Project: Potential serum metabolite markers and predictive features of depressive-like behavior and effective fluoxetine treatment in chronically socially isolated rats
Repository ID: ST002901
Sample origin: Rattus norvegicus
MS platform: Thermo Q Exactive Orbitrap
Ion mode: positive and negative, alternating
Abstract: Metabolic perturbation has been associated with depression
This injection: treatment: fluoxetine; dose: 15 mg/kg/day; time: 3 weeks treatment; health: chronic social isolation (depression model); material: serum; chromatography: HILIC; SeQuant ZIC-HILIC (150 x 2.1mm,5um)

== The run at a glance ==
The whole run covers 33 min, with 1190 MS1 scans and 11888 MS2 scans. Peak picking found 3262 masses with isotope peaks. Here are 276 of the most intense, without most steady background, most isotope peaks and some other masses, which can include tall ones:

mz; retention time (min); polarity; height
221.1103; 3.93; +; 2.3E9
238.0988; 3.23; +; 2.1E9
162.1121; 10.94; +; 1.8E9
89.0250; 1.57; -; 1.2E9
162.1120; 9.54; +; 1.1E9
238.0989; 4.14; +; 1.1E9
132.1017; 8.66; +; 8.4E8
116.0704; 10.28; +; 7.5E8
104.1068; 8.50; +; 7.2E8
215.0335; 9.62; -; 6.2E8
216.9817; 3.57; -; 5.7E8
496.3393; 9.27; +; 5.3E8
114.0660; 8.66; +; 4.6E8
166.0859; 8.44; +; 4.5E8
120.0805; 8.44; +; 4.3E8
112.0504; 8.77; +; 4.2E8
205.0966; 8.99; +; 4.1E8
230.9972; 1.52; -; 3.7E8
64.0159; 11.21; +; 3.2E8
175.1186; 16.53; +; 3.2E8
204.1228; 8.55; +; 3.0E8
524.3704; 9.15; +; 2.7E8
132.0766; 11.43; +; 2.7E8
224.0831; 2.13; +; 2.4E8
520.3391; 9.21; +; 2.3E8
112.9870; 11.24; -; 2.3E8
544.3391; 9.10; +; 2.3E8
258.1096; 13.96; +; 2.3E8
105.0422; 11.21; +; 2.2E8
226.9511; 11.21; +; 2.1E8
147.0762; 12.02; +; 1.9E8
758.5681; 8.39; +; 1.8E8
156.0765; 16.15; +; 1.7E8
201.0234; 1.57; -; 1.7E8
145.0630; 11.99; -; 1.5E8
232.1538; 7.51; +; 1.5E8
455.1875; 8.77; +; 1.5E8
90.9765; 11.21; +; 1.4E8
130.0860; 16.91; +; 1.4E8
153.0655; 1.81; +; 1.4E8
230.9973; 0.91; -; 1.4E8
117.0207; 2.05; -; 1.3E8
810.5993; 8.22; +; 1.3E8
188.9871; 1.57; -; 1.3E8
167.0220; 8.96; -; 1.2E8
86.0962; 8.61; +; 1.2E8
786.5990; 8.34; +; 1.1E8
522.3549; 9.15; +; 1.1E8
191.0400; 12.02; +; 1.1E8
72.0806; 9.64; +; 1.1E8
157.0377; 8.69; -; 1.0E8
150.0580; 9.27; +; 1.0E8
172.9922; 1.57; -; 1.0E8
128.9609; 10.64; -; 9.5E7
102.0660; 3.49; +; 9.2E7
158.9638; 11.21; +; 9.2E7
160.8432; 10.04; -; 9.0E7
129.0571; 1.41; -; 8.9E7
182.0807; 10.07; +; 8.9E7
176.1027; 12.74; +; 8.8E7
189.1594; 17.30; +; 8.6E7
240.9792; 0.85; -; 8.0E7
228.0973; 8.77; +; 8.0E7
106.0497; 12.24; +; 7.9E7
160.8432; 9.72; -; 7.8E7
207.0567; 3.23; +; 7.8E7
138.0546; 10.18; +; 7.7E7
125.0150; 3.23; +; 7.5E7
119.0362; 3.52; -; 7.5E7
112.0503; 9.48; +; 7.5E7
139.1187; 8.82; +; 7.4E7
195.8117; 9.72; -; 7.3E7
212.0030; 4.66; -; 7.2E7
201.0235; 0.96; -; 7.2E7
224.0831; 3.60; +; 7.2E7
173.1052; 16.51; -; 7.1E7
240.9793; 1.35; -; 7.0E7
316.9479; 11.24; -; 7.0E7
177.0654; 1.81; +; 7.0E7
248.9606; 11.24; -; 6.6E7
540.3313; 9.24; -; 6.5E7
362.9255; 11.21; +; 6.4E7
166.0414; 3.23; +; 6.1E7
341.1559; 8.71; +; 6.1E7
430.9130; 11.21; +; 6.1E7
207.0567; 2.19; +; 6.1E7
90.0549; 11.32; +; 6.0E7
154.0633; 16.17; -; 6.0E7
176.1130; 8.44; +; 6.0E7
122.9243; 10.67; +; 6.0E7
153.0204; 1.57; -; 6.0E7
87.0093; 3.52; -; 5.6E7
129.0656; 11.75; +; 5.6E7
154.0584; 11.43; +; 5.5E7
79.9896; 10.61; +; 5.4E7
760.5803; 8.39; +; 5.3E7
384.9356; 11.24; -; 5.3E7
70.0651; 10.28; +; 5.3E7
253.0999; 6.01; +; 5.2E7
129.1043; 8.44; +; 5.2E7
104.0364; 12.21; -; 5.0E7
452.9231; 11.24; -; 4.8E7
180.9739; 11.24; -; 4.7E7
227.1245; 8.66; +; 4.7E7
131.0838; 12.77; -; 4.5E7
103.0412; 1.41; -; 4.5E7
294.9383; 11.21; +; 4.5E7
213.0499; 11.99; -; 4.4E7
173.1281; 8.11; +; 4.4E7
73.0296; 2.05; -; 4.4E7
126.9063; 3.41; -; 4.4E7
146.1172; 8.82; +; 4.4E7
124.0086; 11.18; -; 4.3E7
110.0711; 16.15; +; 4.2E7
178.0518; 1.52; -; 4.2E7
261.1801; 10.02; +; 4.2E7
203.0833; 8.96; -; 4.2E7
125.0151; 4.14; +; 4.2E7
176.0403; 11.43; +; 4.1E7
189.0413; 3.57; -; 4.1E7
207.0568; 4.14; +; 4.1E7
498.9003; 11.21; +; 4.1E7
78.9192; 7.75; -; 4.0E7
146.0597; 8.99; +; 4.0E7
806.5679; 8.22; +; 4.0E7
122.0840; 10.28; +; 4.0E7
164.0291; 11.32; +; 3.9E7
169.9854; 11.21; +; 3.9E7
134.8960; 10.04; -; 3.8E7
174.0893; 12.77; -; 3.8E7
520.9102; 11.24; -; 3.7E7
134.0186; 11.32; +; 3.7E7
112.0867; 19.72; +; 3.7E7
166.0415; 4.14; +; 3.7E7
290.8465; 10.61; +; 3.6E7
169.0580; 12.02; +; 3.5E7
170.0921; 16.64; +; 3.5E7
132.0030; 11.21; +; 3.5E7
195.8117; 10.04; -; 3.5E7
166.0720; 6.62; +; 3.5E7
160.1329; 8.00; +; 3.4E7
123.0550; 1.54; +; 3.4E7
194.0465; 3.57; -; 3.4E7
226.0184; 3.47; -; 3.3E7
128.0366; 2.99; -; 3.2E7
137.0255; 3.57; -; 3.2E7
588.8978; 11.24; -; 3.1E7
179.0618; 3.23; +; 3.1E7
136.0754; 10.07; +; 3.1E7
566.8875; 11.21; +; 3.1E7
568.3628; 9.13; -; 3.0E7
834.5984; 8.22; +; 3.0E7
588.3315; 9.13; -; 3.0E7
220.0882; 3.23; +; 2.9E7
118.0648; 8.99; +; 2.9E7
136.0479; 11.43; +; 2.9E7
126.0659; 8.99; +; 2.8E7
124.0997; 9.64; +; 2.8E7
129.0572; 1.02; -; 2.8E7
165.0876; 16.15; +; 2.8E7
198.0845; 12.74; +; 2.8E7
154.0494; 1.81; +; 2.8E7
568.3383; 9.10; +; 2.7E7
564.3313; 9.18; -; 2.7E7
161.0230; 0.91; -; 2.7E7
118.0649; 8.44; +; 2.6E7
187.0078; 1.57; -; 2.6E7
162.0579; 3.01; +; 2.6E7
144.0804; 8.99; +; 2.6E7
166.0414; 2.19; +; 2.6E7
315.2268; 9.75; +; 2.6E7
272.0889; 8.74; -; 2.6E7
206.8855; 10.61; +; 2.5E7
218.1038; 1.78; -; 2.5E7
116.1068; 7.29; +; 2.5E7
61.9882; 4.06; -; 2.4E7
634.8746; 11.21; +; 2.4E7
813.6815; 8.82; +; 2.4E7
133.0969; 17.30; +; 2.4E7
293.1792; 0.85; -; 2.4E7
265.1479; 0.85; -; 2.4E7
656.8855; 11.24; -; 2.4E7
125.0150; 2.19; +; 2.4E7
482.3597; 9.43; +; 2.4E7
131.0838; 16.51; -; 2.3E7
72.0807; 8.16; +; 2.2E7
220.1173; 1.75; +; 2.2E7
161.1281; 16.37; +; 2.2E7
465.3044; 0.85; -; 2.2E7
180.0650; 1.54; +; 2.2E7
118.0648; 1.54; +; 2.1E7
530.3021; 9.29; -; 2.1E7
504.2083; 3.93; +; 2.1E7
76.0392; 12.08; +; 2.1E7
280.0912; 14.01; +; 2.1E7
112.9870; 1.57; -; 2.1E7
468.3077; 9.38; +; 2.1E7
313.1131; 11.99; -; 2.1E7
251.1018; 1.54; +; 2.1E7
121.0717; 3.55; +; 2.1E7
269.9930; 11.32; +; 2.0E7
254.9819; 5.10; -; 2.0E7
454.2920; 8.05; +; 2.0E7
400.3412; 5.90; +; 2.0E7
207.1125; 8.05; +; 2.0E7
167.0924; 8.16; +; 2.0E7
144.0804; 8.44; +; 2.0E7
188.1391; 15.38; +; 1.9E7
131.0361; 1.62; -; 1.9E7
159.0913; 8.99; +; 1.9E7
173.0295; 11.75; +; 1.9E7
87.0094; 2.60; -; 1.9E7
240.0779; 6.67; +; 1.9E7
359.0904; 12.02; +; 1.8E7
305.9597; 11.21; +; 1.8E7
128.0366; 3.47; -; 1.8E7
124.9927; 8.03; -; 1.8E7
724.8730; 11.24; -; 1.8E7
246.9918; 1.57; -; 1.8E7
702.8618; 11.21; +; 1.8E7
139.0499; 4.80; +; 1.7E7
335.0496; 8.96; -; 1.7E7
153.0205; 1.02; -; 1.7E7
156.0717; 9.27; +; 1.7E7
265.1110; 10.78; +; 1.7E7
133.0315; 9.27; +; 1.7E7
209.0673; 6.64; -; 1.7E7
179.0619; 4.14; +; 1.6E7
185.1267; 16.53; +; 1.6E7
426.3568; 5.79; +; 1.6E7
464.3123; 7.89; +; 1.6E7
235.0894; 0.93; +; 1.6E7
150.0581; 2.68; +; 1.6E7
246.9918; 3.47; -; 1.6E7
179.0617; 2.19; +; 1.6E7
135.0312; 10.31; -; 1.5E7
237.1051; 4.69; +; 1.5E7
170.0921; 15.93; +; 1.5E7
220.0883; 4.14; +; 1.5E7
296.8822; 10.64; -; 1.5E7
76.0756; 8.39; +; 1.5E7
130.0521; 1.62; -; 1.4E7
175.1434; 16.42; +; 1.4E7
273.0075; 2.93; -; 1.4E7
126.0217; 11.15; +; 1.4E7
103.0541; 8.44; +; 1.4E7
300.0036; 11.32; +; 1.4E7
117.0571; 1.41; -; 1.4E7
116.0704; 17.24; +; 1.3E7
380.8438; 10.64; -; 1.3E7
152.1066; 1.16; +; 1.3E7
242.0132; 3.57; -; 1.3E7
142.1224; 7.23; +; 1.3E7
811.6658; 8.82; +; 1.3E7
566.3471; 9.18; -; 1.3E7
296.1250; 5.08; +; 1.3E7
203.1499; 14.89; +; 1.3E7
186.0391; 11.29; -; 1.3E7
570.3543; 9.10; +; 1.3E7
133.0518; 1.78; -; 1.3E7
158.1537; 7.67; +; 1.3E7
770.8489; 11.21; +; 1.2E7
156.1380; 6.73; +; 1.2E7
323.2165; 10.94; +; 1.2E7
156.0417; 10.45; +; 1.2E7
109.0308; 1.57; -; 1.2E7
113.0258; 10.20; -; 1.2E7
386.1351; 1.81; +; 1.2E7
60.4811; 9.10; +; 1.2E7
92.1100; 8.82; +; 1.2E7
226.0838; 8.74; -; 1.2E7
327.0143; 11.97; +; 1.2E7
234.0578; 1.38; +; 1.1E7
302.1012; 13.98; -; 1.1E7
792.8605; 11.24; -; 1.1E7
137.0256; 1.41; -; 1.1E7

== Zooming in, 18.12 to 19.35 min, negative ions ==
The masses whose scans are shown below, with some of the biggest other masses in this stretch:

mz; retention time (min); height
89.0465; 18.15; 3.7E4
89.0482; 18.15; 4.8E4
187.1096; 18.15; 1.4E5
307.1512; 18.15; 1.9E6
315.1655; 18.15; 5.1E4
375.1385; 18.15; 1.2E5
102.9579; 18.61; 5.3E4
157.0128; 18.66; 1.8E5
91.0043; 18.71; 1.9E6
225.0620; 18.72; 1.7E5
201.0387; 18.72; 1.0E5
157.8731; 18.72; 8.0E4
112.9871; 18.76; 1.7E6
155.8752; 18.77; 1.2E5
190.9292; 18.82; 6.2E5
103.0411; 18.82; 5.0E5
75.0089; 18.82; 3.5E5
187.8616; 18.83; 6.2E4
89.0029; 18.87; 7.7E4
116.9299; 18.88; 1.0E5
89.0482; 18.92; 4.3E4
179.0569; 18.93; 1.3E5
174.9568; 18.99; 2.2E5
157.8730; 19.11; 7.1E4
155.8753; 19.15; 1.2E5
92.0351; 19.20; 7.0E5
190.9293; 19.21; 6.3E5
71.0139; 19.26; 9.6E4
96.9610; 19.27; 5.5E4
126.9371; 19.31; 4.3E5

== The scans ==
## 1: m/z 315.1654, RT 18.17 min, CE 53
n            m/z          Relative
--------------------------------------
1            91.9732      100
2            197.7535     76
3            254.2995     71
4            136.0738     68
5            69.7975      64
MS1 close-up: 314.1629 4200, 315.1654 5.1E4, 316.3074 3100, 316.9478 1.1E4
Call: Best ion formula, uncertain: C12H27O9-. This scan alone may not settle the call. Much of the strong signal is not assigned to this ion.

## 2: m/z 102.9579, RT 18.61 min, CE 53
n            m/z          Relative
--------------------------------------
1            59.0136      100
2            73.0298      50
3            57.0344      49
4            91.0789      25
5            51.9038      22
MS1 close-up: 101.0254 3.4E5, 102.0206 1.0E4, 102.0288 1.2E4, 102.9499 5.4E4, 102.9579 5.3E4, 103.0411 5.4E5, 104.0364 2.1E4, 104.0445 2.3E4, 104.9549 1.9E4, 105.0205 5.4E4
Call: No confident formula. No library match. The spectrum may be mixed.

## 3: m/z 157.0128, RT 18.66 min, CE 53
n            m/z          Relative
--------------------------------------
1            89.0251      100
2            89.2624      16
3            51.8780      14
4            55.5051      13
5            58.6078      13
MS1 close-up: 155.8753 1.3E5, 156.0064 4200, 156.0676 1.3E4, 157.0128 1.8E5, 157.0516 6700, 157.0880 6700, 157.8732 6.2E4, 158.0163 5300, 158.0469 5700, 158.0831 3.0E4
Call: Best ion formula, uncertain: C5H2N4NaO-. Another ion of the same compound would help confirm this. Much of the strong signal is not assigned to this ion.

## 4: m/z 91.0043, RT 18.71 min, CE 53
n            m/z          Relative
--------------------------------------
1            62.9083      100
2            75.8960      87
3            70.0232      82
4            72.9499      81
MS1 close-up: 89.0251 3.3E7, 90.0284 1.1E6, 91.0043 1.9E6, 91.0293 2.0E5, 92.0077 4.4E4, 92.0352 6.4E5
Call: Reads as inorganic or metal-containing ion.

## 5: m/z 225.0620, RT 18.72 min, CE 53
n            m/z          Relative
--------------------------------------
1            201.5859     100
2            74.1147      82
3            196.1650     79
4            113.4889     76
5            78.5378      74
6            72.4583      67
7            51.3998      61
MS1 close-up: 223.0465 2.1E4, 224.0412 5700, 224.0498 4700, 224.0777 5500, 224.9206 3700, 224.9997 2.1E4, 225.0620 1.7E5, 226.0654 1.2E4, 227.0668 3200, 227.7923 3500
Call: Best ion formula, uncertain: C8H9N4O4-. Another ion of the same compound would help confirm this. Much of the strong signal is not assigned to this ion.

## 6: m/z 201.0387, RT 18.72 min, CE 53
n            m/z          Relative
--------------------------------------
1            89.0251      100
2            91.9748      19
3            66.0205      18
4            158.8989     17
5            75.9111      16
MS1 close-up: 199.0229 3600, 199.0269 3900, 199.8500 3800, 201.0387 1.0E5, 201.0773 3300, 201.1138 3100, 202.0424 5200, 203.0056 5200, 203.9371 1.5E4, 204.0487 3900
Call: Best ion formula, uncertain: C7H6N4NaO2-. Another ion of the same compound would help confirm this.

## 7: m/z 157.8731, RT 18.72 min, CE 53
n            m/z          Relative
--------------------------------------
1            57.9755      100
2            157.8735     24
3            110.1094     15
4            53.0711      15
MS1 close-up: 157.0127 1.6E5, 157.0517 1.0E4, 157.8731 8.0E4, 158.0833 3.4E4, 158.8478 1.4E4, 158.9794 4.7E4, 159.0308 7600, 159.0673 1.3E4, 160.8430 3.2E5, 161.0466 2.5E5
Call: Reads as inorganic or metal-containing ion. This scan alone may not settle the call.

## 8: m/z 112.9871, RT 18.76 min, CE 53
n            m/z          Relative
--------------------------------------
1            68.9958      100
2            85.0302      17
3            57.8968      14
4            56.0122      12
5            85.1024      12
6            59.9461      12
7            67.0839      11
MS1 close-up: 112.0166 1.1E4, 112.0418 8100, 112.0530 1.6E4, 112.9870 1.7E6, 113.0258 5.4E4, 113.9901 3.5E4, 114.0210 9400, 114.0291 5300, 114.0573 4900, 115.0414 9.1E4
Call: No confident formula. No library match.

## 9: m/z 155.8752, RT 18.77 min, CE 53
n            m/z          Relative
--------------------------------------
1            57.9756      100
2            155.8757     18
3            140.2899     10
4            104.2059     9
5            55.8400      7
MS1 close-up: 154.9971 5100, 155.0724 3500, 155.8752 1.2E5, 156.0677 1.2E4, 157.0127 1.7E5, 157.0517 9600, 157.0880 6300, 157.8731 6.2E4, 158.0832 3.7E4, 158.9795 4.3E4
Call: Reads as inorganic or metal-containing ion. This scan alone may not settle the call.

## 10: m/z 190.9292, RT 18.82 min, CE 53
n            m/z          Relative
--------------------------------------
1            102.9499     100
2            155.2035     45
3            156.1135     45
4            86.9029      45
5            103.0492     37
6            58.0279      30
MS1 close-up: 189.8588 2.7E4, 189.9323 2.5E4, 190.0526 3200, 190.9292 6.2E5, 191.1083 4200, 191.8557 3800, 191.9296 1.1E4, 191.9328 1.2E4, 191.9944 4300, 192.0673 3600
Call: Reads as inorganic or metal-containing ion. This scan alone may not settle the call.

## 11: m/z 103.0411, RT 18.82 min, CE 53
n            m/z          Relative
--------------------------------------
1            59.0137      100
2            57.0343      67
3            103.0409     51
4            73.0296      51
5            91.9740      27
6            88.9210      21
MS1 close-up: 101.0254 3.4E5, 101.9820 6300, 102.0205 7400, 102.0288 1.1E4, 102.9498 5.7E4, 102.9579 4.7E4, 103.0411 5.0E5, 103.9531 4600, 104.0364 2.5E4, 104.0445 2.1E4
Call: No confident formula. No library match.

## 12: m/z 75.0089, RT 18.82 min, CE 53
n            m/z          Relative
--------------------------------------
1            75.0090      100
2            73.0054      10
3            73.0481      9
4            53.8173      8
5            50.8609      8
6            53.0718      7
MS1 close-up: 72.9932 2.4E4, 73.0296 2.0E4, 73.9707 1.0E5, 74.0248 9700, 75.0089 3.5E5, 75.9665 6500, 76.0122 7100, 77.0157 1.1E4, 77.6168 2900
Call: Ion formula C2H3O3-; adduct and structure open. This scan alone may not settle the call.

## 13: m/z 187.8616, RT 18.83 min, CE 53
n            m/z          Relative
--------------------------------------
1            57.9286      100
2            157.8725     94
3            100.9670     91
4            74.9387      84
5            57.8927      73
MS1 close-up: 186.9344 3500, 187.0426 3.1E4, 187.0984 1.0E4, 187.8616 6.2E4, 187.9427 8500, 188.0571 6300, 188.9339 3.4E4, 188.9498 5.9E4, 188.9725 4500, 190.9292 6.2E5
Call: Reads as inorganic or metal-containing ion.

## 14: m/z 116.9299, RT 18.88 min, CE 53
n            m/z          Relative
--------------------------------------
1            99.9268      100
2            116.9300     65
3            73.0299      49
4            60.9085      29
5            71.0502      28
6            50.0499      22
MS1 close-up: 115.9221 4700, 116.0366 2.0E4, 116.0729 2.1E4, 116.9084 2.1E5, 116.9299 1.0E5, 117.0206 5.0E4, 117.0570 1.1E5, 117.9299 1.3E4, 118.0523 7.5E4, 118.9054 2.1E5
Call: Reads as inorganic or metal-containing ion. This scan alone may not settle the call. The spectrum may be mixed.

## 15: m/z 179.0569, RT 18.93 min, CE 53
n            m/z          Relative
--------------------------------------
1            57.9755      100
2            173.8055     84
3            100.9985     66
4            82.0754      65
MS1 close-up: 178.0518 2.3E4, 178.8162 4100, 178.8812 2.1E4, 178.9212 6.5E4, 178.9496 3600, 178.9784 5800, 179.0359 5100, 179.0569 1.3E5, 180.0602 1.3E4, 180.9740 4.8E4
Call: Best ion formula, uncertain: C7H7N4O2-. Much of the strong signal is not assigned to this ion.

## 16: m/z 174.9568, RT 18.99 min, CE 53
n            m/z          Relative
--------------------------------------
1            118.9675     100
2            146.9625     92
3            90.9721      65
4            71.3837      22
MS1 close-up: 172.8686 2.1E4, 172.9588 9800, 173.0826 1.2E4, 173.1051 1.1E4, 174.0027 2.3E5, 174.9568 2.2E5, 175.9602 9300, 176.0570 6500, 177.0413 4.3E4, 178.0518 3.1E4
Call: Likely calcium adduct ion: CaC3H3O6-.

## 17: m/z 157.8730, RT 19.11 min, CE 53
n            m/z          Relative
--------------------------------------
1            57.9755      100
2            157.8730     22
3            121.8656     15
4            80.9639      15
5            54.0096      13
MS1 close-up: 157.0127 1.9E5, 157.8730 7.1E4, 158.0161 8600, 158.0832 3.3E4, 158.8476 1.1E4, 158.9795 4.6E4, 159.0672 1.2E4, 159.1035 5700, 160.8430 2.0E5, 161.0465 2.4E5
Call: Reads as inorganic or metal-containing ion.

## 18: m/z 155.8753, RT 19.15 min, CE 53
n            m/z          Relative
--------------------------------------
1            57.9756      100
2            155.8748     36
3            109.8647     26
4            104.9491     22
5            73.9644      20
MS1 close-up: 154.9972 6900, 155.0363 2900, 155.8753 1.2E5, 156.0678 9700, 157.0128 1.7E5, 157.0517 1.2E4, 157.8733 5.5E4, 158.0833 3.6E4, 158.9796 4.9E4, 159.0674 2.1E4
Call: Reads as inorganic or metal-containing ion.

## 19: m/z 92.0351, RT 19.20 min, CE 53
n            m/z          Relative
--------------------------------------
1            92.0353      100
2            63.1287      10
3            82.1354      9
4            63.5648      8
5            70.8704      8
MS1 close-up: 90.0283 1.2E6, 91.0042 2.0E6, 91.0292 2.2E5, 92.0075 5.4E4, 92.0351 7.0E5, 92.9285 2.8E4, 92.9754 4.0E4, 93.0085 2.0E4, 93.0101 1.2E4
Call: Best ion formula, uncertain: C2H6NO3-. This scan alone may not settle the call.

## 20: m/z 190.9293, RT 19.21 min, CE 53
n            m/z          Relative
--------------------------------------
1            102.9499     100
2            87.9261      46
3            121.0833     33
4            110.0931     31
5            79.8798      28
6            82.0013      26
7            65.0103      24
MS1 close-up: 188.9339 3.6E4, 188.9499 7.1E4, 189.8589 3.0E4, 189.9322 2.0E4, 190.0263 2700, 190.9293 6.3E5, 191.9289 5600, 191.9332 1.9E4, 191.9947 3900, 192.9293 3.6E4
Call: Reads as inorganic or metal-containing ion. This scan alone may not settle the call.

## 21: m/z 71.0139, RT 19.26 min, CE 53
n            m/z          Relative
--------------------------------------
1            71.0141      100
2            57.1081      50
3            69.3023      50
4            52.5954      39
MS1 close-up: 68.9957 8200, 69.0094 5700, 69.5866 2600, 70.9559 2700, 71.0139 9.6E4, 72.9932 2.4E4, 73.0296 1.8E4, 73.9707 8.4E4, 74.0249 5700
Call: Best ion formula, uncertain: C3H3O2-. Another ion of the same compound would help confirm this. Much of the strong signal is not assigned to this ion.

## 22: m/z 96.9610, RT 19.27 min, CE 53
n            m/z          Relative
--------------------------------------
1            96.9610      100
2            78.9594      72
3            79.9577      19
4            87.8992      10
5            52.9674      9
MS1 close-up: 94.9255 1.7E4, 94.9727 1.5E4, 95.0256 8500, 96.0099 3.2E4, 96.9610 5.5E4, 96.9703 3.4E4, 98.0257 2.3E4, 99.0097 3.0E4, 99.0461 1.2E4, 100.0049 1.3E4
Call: Reads as inorganic or metal-containing ion.

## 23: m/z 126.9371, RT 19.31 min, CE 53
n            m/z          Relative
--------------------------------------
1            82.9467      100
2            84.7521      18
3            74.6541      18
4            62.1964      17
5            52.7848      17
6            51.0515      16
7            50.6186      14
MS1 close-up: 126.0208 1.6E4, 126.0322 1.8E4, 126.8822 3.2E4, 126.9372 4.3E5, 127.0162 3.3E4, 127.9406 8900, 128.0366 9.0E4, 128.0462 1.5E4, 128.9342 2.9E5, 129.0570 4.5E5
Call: Reads as inorganic or metal-containing ion. This scan alone may not settle the call.

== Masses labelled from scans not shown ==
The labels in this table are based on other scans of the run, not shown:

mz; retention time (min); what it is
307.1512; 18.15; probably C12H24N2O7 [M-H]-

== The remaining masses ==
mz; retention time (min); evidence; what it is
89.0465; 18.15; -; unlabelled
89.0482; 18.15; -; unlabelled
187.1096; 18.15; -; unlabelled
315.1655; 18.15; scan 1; tentatively C12H27O9- (the spectrum may be mixed)
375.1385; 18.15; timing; probably [M-H+HCOONa]- of the molecule that gives 307.1512 (C12H24N2O7)
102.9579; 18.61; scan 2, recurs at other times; unlabelled (perhaps background, or a peak's tail)
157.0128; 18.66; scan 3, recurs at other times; tentatively C5H2N4NaO- (the spectrum may be mixed) (perhaps background, or a peak's tail)
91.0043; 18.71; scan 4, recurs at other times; probably an inorganic or metal-containing ion (perhaps background, or a peak's tail)
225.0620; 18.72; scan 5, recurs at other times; tentatively C8H9N4O4- (the spectrum may be mixed) (perhaps background, or a peak's tail)
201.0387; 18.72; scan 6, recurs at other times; tentatively C7H6N4NaO2- (perhaps background, or a peak's tail)
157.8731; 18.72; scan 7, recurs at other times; probably an inorganic or metal-containing ion (perhaps background, or a peak's tail)
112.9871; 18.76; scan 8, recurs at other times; unlabelled (perhaps background, or a peak's tail)
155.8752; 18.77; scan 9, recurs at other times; probably an inorganic or metal-containing ion (perhaps background, or a peak's tail)
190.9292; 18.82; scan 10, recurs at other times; probably an inorganic or metal-containing ion (perhaps background, or a peak's tail)
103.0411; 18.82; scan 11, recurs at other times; unlabelled (perhaps background, or a peak's tail)
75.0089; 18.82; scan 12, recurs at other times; probably C2H3O3- (perhaps background, or a peak's tail)
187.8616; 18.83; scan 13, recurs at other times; probably an inorganic or metal-containing ion (perhaps background, or a peak's tail)
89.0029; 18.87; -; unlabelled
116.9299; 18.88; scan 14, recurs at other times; probably an inorganic or metal-containing ion (perhaps background, or a peak's tail)
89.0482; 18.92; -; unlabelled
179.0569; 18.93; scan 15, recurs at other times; tentatively C7H7N4O2- (the spectrum may be mixed) (perhaps background, or a peak's tail)
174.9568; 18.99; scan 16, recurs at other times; probably a calcium adduct ion (perhaps background, or a peak's tail)
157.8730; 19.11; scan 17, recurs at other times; probably an inorganic or metal-containing ion (perhaps background, or a peak's tail)
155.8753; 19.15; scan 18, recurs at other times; probably an inorganic or metal-containing ion (perhaps background, or a peak's tail)
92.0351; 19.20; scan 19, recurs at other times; tentatively C2H6NO3- (perhaps background, or a peak's tail)
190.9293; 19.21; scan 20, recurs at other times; probably an inorganic or metal-containing ion (perhaps background, or a peak's tail)
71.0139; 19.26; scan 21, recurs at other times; tentatively C3H3O2- (the spectrum may be mixed) (perhaps background, or a peak's tail)
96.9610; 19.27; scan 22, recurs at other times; probably an inorganic or metal-containing ion (perhaps background, or a peak's tail)
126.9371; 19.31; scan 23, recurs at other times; probably an inorganic or metal-containing ion (perhaps background, or a peak's tail)

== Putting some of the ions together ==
- At 18.15 min, 2 masses probably come from one molecule, C12H24N2O7: 307.1512 [M-H]- and 375.1385 [M-H+HCOONa]-.